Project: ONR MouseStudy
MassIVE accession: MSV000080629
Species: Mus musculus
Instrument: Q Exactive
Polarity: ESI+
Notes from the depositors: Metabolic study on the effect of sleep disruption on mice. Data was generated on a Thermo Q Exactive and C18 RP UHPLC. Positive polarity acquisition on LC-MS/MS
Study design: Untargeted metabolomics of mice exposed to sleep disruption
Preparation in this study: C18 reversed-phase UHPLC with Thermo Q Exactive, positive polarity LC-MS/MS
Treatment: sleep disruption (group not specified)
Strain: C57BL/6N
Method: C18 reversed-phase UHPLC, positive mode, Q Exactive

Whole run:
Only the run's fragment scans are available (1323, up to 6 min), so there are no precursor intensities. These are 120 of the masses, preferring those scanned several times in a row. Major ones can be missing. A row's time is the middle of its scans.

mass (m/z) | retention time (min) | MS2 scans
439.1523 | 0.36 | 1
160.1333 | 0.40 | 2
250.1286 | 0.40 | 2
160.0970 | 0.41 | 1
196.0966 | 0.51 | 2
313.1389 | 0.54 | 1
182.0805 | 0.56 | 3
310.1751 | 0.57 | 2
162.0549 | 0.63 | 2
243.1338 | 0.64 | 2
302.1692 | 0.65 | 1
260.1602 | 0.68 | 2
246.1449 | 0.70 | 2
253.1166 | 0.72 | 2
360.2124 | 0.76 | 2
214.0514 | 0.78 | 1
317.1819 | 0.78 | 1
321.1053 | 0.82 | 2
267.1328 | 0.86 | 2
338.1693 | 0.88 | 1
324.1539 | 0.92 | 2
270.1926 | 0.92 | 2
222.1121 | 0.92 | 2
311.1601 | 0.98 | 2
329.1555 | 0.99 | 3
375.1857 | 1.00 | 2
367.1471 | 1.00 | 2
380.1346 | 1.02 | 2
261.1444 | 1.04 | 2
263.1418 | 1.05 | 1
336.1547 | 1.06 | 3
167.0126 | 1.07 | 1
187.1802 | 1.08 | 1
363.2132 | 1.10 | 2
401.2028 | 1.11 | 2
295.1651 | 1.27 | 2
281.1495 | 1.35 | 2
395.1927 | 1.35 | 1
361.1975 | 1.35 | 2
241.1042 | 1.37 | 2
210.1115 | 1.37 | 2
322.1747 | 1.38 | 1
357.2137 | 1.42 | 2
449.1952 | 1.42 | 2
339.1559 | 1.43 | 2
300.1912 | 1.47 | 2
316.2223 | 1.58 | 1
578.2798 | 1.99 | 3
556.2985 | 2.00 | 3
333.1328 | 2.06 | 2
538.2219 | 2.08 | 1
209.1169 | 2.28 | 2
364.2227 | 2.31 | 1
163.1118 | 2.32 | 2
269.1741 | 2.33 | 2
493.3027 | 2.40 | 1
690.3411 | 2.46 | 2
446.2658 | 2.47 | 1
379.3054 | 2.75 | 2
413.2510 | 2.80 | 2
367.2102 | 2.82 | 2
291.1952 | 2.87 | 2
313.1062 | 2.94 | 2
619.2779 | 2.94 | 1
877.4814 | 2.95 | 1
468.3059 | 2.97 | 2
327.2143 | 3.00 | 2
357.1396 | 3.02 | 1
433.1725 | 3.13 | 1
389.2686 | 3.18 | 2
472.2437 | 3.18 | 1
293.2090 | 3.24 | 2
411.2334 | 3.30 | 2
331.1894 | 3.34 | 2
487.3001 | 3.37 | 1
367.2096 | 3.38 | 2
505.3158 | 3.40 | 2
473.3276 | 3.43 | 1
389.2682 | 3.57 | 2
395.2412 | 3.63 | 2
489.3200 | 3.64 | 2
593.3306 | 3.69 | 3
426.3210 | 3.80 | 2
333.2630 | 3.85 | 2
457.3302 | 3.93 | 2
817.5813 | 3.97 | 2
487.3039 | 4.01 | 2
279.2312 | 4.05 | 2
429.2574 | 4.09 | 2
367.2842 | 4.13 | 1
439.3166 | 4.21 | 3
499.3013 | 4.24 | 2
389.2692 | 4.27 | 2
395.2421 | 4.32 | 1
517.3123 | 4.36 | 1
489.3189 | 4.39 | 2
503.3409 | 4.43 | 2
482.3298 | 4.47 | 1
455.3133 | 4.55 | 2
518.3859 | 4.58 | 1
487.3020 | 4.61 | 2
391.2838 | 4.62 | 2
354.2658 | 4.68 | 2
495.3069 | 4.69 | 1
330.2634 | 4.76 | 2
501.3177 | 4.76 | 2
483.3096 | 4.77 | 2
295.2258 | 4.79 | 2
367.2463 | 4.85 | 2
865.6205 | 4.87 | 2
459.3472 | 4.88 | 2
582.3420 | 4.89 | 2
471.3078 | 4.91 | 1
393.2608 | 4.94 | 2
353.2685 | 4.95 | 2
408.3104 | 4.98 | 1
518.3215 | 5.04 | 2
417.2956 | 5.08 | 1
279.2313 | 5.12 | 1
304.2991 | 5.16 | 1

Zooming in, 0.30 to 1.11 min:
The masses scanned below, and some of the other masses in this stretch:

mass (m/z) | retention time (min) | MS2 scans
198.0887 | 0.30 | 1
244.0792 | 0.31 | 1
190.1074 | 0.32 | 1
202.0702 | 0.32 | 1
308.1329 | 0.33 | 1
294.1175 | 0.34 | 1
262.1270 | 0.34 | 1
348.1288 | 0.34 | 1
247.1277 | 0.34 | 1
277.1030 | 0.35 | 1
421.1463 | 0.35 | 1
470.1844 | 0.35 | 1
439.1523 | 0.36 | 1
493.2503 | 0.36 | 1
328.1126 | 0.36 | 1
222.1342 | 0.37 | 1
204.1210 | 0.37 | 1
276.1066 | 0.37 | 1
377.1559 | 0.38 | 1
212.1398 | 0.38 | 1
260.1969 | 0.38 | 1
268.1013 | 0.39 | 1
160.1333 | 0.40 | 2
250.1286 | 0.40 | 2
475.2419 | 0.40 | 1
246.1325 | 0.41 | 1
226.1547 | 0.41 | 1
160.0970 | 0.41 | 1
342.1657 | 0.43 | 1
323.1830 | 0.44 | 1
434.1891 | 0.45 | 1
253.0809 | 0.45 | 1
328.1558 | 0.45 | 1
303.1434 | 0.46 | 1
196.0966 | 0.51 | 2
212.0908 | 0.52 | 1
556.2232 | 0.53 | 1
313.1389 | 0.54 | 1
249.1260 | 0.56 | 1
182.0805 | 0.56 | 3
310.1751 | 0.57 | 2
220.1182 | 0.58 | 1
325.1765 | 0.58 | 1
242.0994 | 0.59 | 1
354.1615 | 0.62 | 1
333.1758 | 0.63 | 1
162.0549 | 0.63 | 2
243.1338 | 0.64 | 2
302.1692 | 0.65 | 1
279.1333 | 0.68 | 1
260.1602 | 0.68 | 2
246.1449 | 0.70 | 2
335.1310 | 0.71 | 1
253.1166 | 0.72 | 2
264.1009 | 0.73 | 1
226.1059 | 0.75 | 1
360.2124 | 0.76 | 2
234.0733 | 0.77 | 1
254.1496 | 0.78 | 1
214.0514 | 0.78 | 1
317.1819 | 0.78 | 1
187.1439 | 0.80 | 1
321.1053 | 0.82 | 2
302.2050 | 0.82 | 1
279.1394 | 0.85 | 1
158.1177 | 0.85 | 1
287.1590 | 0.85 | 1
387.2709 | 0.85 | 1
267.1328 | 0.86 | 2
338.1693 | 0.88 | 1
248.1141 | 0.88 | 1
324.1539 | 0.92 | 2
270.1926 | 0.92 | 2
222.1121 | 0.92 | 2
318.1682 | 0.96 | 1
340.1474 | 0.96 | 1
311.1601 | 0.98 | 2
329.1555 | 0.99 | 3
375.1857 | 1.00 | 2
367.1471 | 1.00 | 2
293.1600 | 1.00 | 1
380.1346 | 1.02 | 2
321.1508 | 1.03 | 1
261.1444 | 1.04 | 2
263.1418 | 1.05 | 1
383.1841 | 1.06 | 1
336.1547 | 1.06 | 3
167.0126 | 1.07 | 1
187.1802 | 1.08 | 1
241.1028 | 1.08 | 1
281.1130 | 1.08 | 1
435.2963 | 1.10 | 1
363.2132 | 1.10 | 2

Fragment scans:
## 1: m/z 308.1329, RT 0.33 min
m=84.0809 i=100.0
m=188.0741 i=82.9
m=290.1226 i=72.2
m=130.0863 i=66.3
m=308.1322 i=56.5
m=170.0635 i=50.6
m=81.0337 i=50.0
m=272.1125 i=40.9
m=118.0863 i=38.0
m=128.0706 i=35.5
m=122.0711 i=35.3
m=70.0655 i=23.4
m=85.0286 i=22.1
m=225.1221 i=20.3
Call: Ion C12H22NO8+, likely [M+H]+ of C12H21NO8; structure open. A better scan would help confirm this.
Assigned peaks: 308.1322 precursor; 290.1226 C12H20NO7+; 272.1125 C12H18NO6+; 130.0863 C6H12NO2+; 128.0706 C6H10NO2+; 118.0863 C5H12NO2+; 85.0286 C4H5O2+; 84.0809 C5H10N+; 81.0337 C5H5O+; 70.0655 C4H8N+

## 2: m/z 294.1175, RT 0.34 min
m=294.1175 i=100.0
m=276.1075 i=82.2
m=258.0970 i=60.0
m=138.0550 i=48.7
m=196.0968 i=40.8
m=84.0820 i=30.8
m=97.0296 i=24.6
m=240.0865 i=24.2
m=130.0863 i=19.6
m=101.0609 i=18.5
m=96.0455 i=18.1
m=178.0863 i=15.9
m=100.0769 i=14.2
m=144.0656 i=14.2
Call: Ion C11H20NO8+, likely [M+H]+ of C11H19NO8; structure open.
Assigned peaks: 294.1175 precursor; 276.1075 C11H18NO7+; 258.0970 C11H16NO6+; 240.0865 C11H14NO5+; 196.0968 C10H14NO3+; 178.0863 C10H12NO2+; 144.0656 C6H10NO3+; 138.0550 C7H8NO2+; 130.0863 C6H12NO2+; 96.0455 C5H6NO+
Chance of each structure for C11H19NO8 [M+H]+: 14% CC(C)C(NC(=O)C1OC(O)C(O)C(O)C1O)C(=O)O (in silico); 3% CC(C)C(NC(=O)C(O)C(O)C(O)C(O)C=O)C(=O)O (in silico); 83% something else

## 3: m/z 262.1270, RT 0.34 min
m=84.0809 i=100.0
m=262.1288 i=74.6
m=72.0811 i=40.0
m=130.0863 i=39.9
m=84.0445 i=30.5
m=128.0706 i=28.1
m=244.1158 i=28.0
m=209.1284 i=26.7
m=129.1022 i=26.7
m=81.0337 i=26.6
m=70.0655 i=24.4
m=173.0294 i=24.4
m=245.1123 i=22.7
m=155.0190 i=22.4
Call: Best ion formula, uncertain: C11H20NO6+.
Assigned peaks: 262.1288 precursor; 130.0863 C6H12NO2+; 128.0706 C6H10NO2+; 84.0809 C5H10N+; 84.0445 C4H6NO+; 81.0337 C5H5O+; 72.0811 C4H10N+; 70.0655 C4H8N+

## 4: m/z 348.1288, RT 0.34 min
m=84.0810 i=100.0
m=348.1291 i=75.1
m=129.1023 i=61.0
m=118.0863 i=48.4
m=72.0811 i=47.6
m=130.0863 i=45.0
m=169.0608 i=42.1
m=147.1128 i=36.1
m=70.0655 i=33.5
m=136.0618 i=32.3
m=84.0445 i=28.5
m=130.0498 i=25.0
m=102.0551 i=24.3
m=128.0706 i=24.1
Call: Composition C14H22NO9+; not identified further. A better scan would help confirm this.

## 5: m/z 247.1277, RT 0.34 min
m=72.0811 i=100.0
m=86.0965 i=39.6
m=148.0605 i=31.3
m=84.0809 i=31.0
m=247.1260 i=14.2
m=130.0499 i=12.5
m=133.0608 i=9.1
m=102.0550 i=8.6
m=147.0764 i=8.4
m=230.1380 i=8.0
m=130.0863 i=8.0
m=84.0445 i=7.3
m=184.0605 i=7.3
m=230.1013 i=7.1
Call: Ion C10H19N2O5+, likely [M+H]+ of C10H18N2O5; structure open. A better scan would help confirm this.
Assigned peaks: 247.1260 precursor; 230.1013 C10H16NO5+; 184.0605 C8H10NO4+; 148.0605 C5H10NO4+; 147.0764 C5H11N2O3+; 133.0608 C4H9N2O3+; 130.0863 C6H12NO2+; 130.0499 C5H8NO3+; 102.0550 C4H8NO2+; 86.0965 C5H12N+; 84.0809 C5H10N+; 84.0445 C4H6NO+; 72.0811 C4H10N+

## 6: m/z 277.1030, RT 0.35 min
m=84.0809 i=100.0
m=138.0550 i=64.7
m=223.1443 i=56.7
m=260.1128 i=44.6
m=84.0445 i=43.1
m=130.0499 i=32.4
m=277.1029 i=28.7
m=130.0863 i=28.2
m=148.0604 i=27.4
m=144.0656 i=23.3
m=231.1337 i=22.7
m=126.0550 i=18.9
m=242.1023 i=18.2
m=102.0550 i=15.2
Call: Tentatively .gamma.-Glutamyl-L-glutamic Acid, NC(CCC(=O)NC(CCC(=O)O)C(=O)O)C(=O)O or a related isomer (C10H16N2O7, [M+H]+). Class: Carboxylic acids and derivatives.
Assigned peaks: 277.1029 precursor; 148.0604 C5H10NO4+; 144.0656 C6H10NO3+; 138.0550 C7H8NO2+; 130.0863 C6H12NO2+; 130.0499 C5H8NO3+; 126.0550 C6H8NO2+; 102.0550 C4H8NO2+; 84.0809 C5H10N+; 84.0445 C4H6NO+
Chance of each structure for C10H16N2O7 [M+H]+: 34% .gamma.-Glutamyl-L-glutamic Acid, NC(CCC(=O)NC(CCC(=O)O)C(=O)O)C(=O)O; 6% Glu-glu, NC(CCC(=O)O)C(=O)NC(CCC(=O)O)C(=O)O; 4% 2-[(4-amino-1-carboxy-4-oxobutyl)amino]pentanedioic acid, NC(=O)CCC(NC(CCC(=O)O)C(=O)O)C(=O)O; 56% something else

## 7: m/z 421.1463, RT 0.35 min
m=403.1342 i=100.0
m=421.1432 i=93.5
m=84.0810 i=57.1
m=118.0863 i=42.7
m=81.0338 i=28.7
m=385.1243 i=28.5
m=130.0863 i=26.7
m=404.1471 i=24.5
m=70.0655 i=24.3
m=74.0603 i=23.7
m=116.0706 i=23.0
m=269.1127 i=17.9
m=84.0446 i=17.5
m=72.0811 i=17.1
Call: Losses from the precursor: H2O to 403.1342, 2 H2O to 385.1243. Candidate ion formulas, none certain: C16H25N2O11+ 0.50; C23H19F2N4O2+ 0.25. The first would be C16H24N2O11 as [M+H]+. Under C16H25N2O11+: assigned product ions: 403.1342 C16H23N2O10+, 385.1243 C16H21N2O9+, 269.1127 C12H17N2O5+, 130.0863 C6H12NO2+, 118.0863 C5H12NO2+, 116.0706 C5H10NO2+, 84.0810 C5H10N+, 84.0446 C4H6NO+, 81.0338 C5H5O+, 74.0603 C3H8NO+, 72.0811 C4H10N+, 70.0655 C4H8N+. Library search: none.

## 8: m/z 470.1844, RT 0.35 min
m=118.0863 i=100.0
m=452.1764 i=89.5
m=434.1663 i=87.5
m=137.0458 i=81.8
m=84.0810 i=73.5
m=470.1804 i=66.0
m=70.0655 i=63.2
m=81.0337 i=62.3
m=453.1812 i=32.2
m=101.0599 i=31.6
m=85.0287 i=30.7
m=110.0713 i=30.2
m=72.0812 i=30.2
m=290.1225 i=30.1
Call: Losses from the precursor: H2O to 452.1764, C6H12O6 to 290.1225. Small ions: 118.0863 C5H12NO2+, 85.0287 C4H5O2+, 84.0810 C5H10N+, 72.0812 C4H10N+, 70.0655 C4H8N+. No formula scored well. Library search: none.

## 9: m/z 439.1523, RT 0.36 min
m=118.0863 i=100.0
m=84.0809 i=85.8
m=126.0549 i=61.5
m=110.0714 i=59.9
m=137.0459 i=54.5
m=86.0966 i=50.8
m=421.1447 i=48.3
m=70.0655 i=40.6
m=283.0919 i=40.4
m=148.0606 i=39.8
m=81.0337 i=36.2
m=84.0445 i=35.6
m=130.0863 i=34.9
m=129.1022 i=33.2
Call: Small ions: 118.0863 C5H12NO2+, 86.0966 C5H12N+, 84.0809 C5H10N+, 84.0445 C4H6NO+, 70.0655 C4H8N+. Candidate ion formulas, none certain: C20H27N2O7S+ 0.39; C16H27N2O12+ 0.08. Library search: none.

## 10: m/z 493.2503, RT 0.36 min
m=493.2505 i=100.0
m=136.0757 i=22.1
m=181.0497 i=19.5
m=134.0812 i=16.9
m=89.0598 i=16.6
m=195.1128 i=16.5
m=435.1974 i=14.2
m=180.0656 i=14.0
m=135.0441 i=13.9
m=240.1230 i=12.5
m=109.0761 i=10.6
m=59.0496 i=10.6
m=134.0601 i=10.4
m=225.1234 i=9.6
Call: Best ion formula, uncertain: C20H37N4O10+. This ion alone may not settle the call.
Assigned peaks: 493.2505 precursor; 435.1974 C18H31N2O10+; 240.1230 C12H18NO4+; 225.1234 C11H17N2O3+; 195.1128 C10H15N2O2+; 180.0656 C9H10NO3+; 136.0757 C8H10NO+; 135.0441 C8H7O2+; 134.0812 C5H12NO3+; 134.0601 C8H8NO+; 109.0761 C6H9N2+; 89.0598 C4H9O2+; 59.0496 C3H7O+

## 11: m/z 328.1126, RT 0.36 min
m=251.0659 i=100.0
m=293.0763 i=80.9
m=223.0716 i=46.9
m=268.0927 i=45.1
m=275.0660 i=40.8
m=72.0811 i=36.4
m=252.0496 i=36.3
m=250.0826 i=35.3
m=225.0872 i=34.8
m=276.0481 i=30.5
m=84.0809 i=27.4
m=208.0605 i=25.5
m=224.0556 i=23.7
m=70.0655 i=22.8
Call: Reads as metal adduct ion.

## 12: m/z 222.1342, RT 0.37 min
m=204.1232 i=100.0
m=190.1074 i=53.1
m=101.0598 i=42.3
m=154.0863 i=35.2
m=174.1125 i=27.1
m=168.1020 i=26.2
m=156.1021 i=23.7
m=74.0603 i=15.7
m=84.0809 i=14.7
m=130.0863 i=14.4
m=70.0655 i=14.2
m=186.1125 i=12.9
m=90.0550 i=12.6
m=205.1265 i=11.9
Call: Best ion formula, uncertain: C9H20NO5+.
Assigned peaks: 204.1232 C9H18NO4+; 190.1074 C8H16NO4+; 186.1125 C9H16NO3+; 174.1125 C8H16NO3+; 168.1020 C9H14NO2+; 156.1021 C8H14NO2+; 154.0863 C8H12NO2+; 130.0863 C6H12NO2+; 101.0598 C5H9O2+; 90.0550 C3H8NO2+; 84.0809 C5H10N+; 74.0603 C3H8NO+; 70.0655 C4H8N+

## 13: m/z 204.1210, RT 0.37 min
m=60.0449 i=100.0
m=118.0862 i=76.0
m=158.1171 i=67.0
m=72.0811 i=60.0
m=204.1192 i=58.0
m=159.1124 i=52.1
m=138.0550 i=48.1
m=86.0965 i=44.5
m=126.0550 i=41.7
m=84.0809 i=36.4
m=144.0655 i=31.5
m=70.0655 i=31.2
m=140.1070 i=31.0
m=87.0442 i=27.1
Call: Small ions: 144.0655 C6H10NO3+, 118.0862 C5H12NO2+. No formula scored well. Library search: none.

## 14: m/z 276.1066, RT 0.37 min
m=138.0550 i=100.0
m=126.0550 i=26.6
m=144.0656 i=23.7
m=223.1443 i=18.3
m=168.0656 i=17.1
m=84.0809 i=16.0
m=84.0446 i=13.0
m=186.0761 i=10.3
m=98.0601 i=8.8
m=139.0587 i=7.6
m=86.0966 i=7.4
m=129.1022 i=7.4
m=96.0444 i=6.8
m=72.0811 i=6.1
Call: Appears at about the same time as scan 2, and together they fit one molecule, C11H19NO8, as [M+H]+ there and [M+H-H2O]+ here. Tentatively N-Acetylmuramic Acid, CC(=O)NC1C(O)OC(CO)C(O)C1OC(C)C(=O)O or a related isomer (C11H19NO8, [M+H-H2O]+).
Assigned peaks: 186.0761 C8H12NO4+; 168.0656 C8H10NO3+; 144.0656 C6H10NO3+; 138.0550 C7H8NO2+; 126.0550 C6H8NO2+; 98.0601 C5H8NO+; 96.0444 C5H6NO+; 86.0966 C5H12N+; 84.0809 C5H10N+; 84.0446 C4H6NO+; 72.0811 C4H10N+
Chance of each structure: 35% N-Acetylmuramic Acid, CC(=O)NC1C(O)OC(CO)C(O)C1OC(C)C(=O)O as [M+H-H2O]+; 20% CC(O)=NC1C2OCC(O2)C(O)C1OC(C)C(=O)O as [M+H]+; 5% C=CC(=O)N(C(C)=O)C1C(O)OC(CO)C(O)C1O as [M+H]+; 40% something else

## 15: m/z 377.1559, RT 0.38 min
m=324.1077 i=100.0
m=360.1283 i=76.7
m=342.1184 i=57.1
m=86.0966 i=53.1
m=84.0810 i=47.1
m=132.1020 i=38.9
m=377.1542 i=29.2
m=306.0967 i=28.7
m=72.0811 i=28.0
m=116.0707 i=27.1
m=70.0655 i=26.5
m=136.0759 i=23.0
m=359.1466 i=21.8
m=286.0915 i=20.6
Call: Losses from the precursor: NH3 to 360.1283, H2O to 359.1466, H2O + NH3 to 342.1184, C3H9NO2 to 286.0915. Candidate ion formulas, none certain: C15H25N2O9+ 0.69; C16H29N2O4S2+ 0.21. The first would be C15H24N2O9 as [M+H]+. Under C15H25N2O9+: peaks explained: 360.1283 C15H22NO9+, 359.1466 C15H23N2O8+, 342.1184 C15H20NO8+, 324.1077 C15H18NO7+, 306.0967 C15H16NO6+, 286.0915 C12H16NO7+, 136.0759 C8H10NO+, 132.1020 C6H14NO2+, 116.0707 C5H10NO2+, 86.0966 C5H12N+, 84.0810 C5H10N+, 72.0811 C4H10N+, 70.0655 C4H8N+. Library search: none.

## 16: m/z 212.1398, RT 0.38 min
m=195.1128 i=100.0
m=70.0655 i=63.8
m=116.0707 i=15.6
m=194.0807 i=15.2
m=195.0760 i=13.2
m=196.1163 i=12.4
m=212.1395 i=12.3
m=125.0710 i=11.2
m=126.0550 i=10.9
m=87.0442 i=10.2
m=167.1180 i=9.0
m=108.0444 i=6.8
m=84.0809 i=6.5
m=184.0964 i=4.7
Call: Composition C10H18N3O2+; not identified further.
Assigned peaks: 212.1395 precursor; 195.1128 C10H15N2O2+; 167.1180 C9H15N2O+; 126.0550 C6H8NO2+; 125.0710 C6H9N2O+; 116.0707 C5H10NO2+; 108.0444 C6H6NO+; 87.0442 C4H7O2+; 84.0809 C5H10N+; 70.0655 C4H8N+
Chance of each structure: 17% O=C1C2CCCN2C(=O)C2CCCN12 as [M+NH4]+; 4% NCCCC1NC(=O)C2CCCN2C1=O as [M+H]+; 79% something else

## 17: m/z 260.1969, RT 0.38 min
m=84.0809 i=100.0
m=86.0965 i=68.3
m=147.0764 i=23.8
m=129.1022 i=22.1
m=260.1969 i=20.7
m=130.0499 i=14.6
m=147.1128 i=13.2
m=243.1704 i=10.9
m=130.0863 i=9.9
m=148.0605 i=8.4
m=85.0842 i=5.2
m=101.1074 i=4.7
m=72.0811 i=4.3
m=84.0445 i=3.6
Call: Ion C12H26N3O3+, likely [M+H]+ of C12H25N3O3; structure open. Class: Carboxylic acids and derivatives.
Assigned peaks: 260.1969 precursor; 243.1704 C12H23N2O3+; 147.1128 C6H15N2O2+; 147.0764 C5H11N2O3+; 130.0863 C6H12NO2+; 130.0499 C5H8NO3+; 129.1022 C6H13N2O+; 101.1074 C5H13N2+; 86.0965 C5H12N+; 84.0809 C5H10N+; 72.0811 C4H10N+
Chance of each structure for C12H25N3O3 [M+H]+: 9% Lysyl-Isoleucine, CCC(C)C(NC(=O)C(N)CCCCN)C(=O)O; 5% isoleucyl-lysine, CCC(C)C(N)C(=O)NC(CCCCN)C(=O)O; 5% H-Lys-Leu-OH, CC(C)CC(NC(=O)C(N)CCCCN)C(=O)O; 3% 6-amino-2-(2-aminohexanoylamino)hexanoic acid, CCCCC(N)C(=O)NC(CCCCN)C(=O)O; 78% something else

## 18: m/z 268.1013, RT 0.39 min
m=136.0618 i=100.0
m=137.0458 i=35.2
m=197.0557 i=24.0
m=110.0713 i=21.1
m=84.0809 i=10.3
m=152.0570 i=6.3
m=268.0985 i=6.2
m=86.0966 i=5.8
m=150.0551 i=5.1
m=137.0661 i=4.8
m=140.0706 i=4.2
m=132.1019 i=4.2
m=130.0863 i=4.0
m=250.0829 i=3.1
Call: Likely Adenosine, Nc1ncnc2c1ncn2C1OC(CO)C(O)C1O (C10H13N5O4, [M+H]+). Class: Purine nucleosides.
Assigned peaks: 197.0557 C8H9N2O4+; 152.0570 C5H6N5O+; 150.0551 C8H8NO2+; 140.0706 C7H10NO2+; 137.0458 C5H5N4O+; 136.0618 C5H6N5+ protonated adenine; 110.0713 C5H8N3+; 84.0809 C5H10N+
Chance of each structure for C10H13N5O4 [M+H]+: 72% Adenosine, Nc1ncnc2c1ncn2C1OC(CO)C(O)C1O; 28% something else

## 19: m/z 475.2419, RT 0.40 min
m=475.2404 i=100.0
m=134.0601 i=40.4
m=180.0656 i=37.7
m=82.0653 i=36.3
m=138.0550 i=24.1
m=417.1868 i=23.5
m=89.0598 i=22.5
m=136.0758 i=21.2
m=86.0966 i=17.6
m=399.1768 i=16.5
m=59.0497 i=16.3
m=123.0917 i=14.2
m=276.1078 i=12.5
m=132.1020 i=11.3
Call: Best ion formula, uncertain: C20H35N4O9+. The call may need more than this one scan.
Assigned peaks: 475.2404 precursor; 417.1868 C18H29N2O9+; 399.1768 C18H27N2O8+; 276.1078 C11H18NO7+; 180.0656 C9H10NO3+; 138.0550 C7H8NO2+; 136.0758 C8H10NO+; 134.0601 C8H8NO+; 132.1020 C6H14NO2+; 123.0917 C7H11N2+; 89.0598 C4H9O2+; 86.0966 C5H12N+; 82.0653 C5H8N+; 59.0497 C3H7O+

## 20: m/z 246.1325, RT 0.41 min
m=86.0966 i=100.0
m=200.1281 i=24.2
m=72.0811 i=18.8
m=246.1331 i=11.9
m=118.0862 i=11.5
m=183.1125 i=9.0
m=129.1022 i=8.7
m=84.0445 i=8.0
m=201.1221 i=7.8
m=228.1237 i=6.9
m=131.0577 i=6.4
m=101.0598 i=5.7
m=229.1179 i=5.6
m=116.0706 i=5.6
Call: Ion C11H20NO5+, likely [M+H]+ of C11H19NO5; structure open. Class: Carboxylic acids and derivatives.
Assigned peaks: 246.1331 precursor; 228.1237 C11H18NO4+; 200.1281 C10H18NO3+; 118.0862 C5H12NO2+; 116.0706 C5H10NO2+; 101.0598 C5H9O2+; 86.0966 C5H12N+; 84.0445 C4H6NO+; 72.0811 C4H10N+
Chance of each structure for C11H19NO5 [M+H]+: 11% CC(C)CC(C(=O)O)N1CC(O)CC1C(=O)O; 89% something else

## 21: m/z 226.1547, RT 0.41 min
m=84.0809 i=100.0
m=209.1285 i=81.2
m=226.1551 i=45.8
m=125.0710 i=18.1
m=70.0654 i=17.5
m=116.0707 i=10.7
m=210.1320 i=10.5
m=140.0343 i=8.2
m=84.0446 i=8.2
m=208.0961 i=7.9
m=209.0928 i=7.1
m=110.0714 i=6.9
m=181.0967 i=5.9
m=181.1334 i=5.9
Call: Composition C11H20N3O2+; not identified further.
Assigned peaks: 226.1551 precursor; 209.1285 C11H17N2O2+; 181.1334 C10H17N2O+; 181.0967 C9H13N2O2+; 125.0710 C6H9N2O+; 116.0707 C5H10NO2+; 110.0714 C5H8N3+; 84.0809 C5H10N+; 84.0446 C4H6NO+; 70.0654 C4H8N+

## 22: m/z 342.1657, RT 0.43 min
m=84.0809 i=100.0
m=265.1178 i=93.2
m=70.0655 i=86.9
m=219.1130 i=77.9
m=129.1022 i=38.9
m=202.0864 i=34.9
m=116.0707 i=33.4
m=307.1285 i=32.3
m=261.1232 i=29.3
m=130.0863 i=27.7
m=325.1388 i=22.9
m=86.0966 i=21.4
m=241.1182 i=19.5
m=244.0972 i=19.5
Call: Reads as metal adduct ion.

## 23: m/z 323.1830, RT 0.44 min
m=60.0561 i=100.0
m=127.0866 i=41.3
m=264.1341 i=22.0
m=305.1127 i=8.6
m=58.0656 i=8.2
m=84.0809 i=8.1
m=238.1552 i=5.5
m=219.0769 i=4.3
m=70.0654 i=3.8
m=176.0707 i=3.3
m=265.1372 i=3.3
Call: Best ion formula, uncertain: C14H23N6O3+.
Assigned peaks: 264.1341 C13H18N3O3+; 238.1552 C12H20N3O2+; 219.0769 C11H11N2O3+; 127.0866 C6H11N2O+; 84.0809 C5H10N+; 58.0656 C3H8N+

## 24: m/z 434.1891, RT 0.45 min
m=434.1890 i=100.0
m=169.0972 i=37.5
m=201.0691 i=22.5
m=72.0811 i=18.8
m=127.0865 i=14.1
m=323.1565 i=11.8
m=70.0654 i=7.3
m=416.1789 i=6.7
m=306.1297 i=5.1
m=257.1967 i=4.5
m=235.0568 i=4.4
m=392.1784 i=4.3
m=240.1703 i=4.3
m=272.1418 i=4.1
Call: Ion C17H32N5O4S2+, likely [M+H]+ of C17H31N5O4S2; structure open. Class: Carboxylic acids and derivatives.
Assigned peaks: 434.1890 precursor; 416.1789 C17H30N5O3S2+; 392.1784 C15H30N5O3S2+; 323.1565 C12H27N4O2S2+; 306.1297 C12H24N3O2S2+; 272.1418 C12H22N3O2S+; 257.1967 C12H25N4O2+; 240.1703 C12H22N3O2+; 169.0972 C8H13N2O2+; 127.0865 C6H11N2O+; 72.0811 C4H10N+; 70.0654 C4H8N+

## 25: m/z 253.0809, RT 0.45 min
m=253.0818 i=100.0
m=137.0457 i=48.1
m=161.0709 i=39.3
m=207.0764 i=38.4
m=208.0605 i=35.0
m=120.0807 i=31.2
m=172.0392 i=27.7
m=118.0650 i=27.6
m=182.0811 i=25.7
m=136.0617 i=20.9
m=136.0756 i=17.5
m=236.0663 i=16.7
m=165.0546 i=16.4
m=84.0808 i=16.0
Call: Ion C11H13N2O5+, likely [M+H]+ of C11H12N2O5; structure open.
Assigned peaks: 253.0818 precursor; 208.0605 C10H10NO4+; 207.0764 C10H11N2O3+; 182.0811 C9H12NO3+; 172.0392 C10H6NO2+; 165.0546 C9H9O3+; 161.0709 C9H9N2O+; 136.0756 C8H10NO+; 120.0807 C8H10N+; 118.0650 C8H8N+; 84.0808 C5H10N+
Chance of each structure for C11H12N2O5 [M+H]+: 10% 2-[(2-aminobenzoyl)amino]butanedioic acid, Nc1ccccc1C(=O)NC(CC(=O)O)C(=O)O; 90% something else

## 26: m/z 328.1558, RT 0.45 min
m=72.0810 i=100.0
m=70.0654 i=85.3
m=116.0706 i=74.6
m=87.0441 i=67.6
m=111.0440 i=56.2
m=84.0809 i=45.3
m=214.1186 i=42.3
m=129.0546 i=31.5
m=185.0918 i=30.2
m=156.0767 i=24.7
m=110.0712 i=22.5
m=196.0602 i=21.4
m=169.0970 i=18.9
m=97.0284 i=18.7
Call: Small ions: 116.0706 C5H10NO2+, 87.0441 C4H7O2+, 84.0809 C5H10N+, 72.0810 C4H10N+, 70.0654 C4H8N+. Candidate ion formulas, none certain: C11H26N3O6S+ 0.08. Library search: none.

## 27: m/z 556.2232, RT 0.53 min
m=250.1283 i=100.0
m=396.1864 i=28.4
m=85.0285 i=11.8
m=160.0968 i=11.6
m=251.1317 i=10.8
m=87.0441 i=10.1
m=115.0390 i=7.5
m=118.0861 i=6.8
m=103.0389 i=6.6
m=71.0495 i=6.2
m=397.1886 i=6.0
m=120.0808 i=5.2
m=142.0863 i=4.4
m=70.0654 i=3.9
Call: Candidate ion formulas, none certain: C22H38NO15+ 0.65. Under C22H38NO15+: fragments: 396.1864 C16H30NO10+, 250.1283 C10H20NO6+, 160.0968 C7H14NO3+, 115.0390 C5H7O3+, 103.0389 C4H7O3+, 87.0441 C4H7O2+, 85.0285 C4H5O2+, 71.0495 C4H7O+. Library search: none.

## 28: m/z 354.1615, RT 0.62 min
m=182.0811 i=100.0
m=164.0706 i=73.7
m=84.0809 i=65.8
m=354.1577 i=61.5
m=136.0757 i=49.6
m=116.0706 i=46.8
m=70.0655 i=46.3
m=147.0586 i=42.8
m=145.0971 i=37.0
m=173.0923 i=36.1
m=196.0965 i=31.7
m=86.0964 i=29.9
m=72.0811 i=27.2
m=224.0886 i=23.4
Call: Small ions: 116.0706 C5H10NO2+, 86.0964 C5H12N+, 84.0809 C5H10N+, 72.0811 C4H10N+, 70.0655 C4H8N+. No formula scored well. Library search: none.

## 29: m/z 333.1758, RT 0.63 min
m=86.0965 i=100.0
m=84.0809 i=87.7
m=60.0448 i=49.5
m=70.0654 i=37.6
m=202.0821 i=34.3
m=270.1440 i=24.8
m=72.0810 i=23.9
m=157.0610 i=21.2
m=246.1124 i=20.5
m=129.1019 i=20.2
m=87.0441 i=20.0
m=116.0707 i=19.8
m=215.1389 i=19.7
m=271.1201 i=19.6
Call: Ion C13H25N4O6+, likely [M+H]+ of C13H24N4O6; structure open.
Assigned peaks: 270.1440 C12H20N3O4+; 246.1124 C12H14N4O2+•; 215.1389 C10H19N2O3+; 202.0821 C7H12N3O4+; 157.0610 C6H9N2O3+; 129.1019 C6H13N2O+; 116.0707 C5H10NO2+; 87.0441 C4H7O2+; 86.0965 C5H12N+; 84.0809 C5H10N+; 72.0810 C4H10N+; 70.0654 C4H8N+; 60.0448 C2H6NO+
Chance of each structure for C13H24N4O6 [M+H]+: 7% CCC(C)C(NC(=O)CNC(=O)CNC(=O)C(N)CO)C(=O)O (in silico); 6% CC(C)CC(NC(=O)CNC(=O)CNC(=O)C(N)CO)C(=O)O (in silico); 4% Ser-Asn-Ile, CCC(C)C(NC(=O)C(CC(N)=O)NC(=O)C(N)CO)C(=O)O; 4% Ser-Asn-Leu, CC(C)CC(NC(=O)C(CC(N)=O)NC(=O)C(N)CO)C(=O)O; 79% something else

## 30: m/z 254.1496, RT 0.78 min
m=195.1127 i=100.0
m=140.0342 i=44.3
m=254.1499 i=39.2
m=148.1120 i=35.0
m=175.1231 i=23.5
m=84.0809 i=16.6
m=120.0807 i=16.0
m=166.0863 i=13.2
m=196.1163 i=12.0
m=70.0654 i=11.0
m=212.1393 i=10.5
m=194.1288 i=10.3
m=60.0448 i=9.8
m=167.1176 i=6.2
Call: Best ion formula, uncertain: C12H20N3O3+.
Assigned peaks: 254.1499 precursor; 212.1393 C10H18N3O2+; 195.1127 C10H15N2O2+; 194.1288 C10H16N3O+; 175.1231 C11H15N2+; 167.1176 C9H15N2O+; 166.0863 C9H12NO2+; 148.1120 C10H14N+; 140.0342 C6H6NO3+; 120.0807 C8H10N+; 84.0809 C5H10N+; 70.0654 C4H8N+; 60.0448 C2H6NO+

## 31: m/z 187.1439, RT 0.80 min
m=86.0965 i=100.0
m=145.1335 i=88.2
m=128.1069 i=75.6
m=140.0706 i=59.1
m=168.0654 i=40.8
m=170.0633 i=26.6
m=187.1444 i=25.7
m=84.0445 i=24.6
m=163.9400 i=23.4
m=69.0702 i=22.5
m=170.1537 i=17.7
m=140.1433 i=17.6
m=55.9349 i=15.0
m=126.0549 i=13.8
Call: Composition C9H19N2O2+; not identified further. Class: Carboxylic acids and derivatives. May be an in-source fragment.
Assigned peaks: 187.1444 precursor; 145.1335 C7H17N2O+; 128.1069 C7H14NO+; 86.0965 C5H12N+; 84.0445 C4H6NO+; 69.0702 C5H9+

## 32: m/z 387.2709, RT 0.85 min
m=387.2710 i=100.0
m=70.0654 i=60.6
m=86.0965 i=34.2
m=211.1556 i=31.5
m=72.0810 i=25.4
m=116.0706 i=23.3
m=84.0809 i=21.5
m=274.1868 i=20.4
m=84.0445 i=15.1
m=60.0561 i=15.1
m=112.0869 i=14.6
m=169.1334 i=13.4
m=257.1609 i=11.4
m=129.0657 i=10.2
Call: Ion C17H35N6O4+, likely [M+H]+ of C17H34N6O4; structure open. Class: Polypeptides.
Assigned peaks: 387.2710 precursor; 274.1868 C11H24N5O3+; 257.1609 C11H21N4O3+; 211.1556 C10H19N4O+; 169.1334 C9H17N2O+; 129.0657 C5H9N2O2+; 116.0706 C5H10NO2+; 112.0869 C5H10N3+; 86.0965 C5H12N+; 84.0809 C5H10N+; 84.0445 C4H6NO+; 72.0810 C4H10N+; 70.0654 C4H8N+

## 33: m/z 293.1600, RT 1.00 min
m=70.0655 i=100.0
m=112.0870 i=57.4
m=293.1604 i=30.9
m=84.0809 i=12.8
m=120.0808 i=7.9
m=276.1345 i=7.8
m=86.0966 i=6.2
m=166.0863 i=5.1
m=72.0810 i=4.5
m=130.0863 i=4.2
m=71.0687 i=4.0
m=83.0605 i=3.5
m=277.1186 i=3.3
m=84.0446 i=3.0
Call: Best ion formula, uncertain: C14H21N4O3+.
Assigned peaks: 293.1604 precursor; 276.1345 C14H18N3O3+; 166.0863 C9H12NO2+; 130.0863 C6H12NO2+; 120.0808 C8H10N+; 112.0870 C5H10N3+; 86.0966 C5H12N+; 84.0809 C5H10N+; 72.0810 C4H10N+; 70.0655 C4H8N+

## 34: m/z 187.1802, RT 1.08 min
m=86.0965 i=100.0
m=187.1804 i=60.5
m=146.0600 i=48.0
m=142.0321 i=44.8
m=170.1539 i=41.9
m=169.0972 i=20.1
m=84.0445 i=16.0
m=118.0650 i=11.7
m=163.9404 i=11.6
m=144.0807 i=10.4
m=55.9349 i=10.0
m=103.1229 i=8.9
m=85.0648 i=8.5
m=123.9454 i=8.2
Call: Ion C10H23N2O+, likely [M+H]+ of C10H22N2O; structure open.
Assigned peaks: 187.1804 precursor; 170.1539 C10H20NO+; 103.1229 C5H15N2+; 86.0965 C5H12N+; 85.0648 C5H9O+; 84.0445 C4H6NO+

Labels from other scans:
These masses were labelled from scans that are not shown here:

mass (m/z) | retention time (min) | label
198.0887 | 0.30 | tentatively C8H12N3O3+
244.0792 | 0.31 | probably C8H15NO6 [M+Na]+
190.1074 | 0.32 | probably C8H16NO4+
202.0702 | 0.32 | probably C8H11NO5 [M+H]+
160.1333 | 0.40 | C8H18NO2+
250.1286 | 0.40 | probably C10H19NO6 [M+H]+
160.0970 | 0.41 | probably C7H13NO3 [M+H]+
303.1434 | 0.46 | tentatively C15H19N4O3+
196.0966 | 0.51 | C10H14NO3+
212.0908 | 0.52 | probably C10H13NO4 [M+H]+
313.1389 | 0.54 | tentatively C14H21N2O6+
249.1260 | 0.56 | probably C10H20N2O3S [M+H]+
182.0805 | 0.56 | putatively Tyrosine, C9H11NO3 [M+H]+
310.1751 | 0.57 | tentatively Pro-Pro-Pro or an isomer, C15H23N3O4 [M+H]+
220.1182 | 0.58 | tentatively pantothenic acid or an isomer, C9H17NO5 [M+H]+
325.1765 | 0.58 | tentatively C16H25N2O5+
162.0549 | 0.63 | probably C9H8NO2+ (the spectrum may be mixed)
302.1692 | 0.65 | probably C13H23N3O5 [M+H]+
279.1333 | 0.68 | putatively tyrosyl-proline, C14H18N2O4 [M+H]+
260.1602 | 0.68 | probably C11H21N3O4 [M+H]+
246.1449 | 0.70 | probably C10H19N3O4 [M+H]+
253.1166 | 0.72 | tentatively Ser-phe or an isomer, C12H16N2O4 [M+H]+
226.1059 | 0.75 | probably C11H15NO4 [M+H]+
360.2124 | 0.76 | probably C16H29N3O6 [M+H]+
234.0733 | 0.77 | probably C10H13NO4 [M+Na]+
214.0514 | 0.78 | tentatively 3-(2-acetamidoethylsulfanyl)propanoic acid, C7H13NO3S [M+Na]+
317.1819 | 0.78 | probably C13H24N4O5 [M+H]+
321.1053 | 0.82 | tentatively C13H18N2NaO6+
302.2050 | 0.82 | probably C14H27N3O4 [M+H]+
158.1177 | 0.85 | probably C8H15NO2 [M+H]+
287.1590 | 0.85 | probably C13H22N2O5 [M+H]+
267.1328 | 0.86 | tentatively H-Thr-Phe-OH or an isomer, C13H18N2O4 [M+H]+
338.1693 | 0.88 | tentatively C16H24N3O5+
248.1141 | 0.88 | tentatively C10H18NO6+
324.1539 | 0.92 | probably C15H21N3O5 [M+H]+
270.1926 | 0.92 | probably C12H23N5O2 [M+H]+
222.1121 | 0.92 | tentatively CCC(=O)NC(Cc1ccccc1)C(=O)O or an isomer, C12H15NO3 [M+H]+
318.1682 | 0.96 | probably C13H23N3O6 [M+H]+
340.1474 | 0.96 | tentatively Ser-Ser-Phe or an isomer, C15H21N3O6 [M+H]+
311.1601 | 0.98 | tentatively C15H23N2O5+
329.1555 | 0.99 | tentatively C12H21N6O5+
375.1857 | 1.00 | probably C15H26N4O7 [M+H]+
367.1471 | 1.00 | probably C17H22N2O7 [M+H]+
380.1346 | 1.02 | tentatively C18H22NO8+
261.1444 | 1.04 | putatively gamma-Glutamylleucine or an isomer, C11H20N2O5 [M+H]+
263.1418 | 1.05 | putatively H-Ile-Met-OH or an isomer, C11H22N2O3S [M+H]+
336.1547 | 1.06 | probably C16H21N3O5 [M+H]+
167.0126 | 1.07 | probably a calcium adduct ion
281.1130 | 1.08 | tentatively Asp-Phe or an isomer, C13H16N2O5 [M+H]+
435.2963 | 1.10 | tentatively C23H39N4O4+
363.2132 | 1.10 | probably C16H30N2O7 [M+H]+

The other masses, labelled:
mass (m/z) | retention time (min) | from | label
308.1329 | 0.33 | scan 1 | probably C12H21NO8 [M+H]+
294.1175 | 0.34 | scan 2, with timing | probably [M+H]+ of the molecule that gives 276.1066 (tentatively N-Acetylmuramic Acid or an isomer)
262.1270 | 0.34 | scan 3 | tentatively C11H20NO6+
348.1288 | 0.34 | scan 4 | probably C14H22NO9+
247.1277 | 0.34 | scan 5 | probably C10H18N2O5 [M+H]+
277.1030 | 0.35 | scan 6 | tentatively .gamma.-Glutamyl-L-glutamic Acid or an isomer, C10H16N2O7 [M+H]+
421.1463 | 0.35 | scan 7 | unknown
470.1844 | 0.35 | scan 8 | unknown
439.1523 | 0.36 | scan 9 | unknown
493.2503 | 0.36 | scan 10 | tentatively C20H37N4O10+
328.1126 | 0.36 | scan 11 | probably a metal adduct ion
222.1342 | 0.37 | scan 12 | tentatively C9H20NO5+
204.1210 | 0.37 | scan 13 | unknown
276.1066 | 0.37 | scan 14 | tentatively N-Acetylmuramic Acid or an isomer, C11H19NO8 [M+H-H2O]+
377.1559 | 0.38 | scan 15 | unknown
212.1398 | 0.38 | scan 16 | C10H18N3O2+
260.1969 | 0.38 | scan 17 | probably C12H25N3O3 [M+H]+
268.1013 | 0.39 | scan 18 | likely Adenosine, C10H13N5O4 [M+H]+
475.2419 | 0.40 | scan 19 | tentatively C20H35N4O9+
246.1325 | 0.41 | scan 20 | probably C11H19NO5 [M+H]+
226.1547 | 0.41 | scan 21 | C11H20N3O2+
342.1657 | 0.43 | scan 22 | probably a metal adduct ion
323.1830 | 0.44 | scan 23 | tentatively C14H23N6O3+
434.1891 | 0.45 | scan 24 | probably C17H31N5O4S2 [M+H]+
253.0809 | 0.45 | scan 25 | probably C11H12N2O5 [M+H]+
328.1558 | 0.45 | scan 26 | unknown
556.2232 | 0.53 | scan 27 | unknown
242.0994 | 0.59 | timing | probably [M+Na]+ of the molecule that gives 220.1182 (tentatively pantothenic acid or an isomer)
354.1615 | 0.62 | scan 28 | unknown
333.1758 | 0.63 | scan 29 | probably C13H24N4O6 [M+H]+
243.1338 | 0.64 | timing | probably [M+H-NH3]+ of the molecule that gives 260.1602 (C11H21N3O4)
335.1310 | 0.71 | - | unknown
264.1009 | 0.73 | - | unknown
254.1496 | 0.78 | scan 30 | tentatively C12H20N3O3+
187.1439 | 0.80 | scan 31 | C9H19N2O2+
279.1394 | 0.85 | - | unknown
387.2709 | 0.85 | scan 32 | probably C17H34N6O4 [M+H]+
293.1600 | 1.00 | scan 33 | tentatively C14H21N4O3+
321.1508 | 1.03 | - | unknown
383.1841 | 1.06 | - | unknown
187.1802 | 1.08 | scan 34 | probably C10H22N2O [M+H]+
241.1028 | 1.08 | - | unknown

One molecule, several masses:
- At 0.37 min, 2 masses probably come from one molecule, tentatively N-Acetylmuramic Acid or an isomer (C11H19NO8): 276.1066 [M+H-H2O]+ and 294.1175 [M+H]+.
- At 0.58 min, 2 masses probably come from one molecule, tentatively pantothenic acid or an isomer (C9H17NO5): 220.1182 [M+H]+ and 242.0994 [M+Na]+.
- At 0.68 min, 2 masses probably come from one molecule, C11H21N3O4: 260.1602 [M+H]+ and 243.1338 [M+H-NH3]+.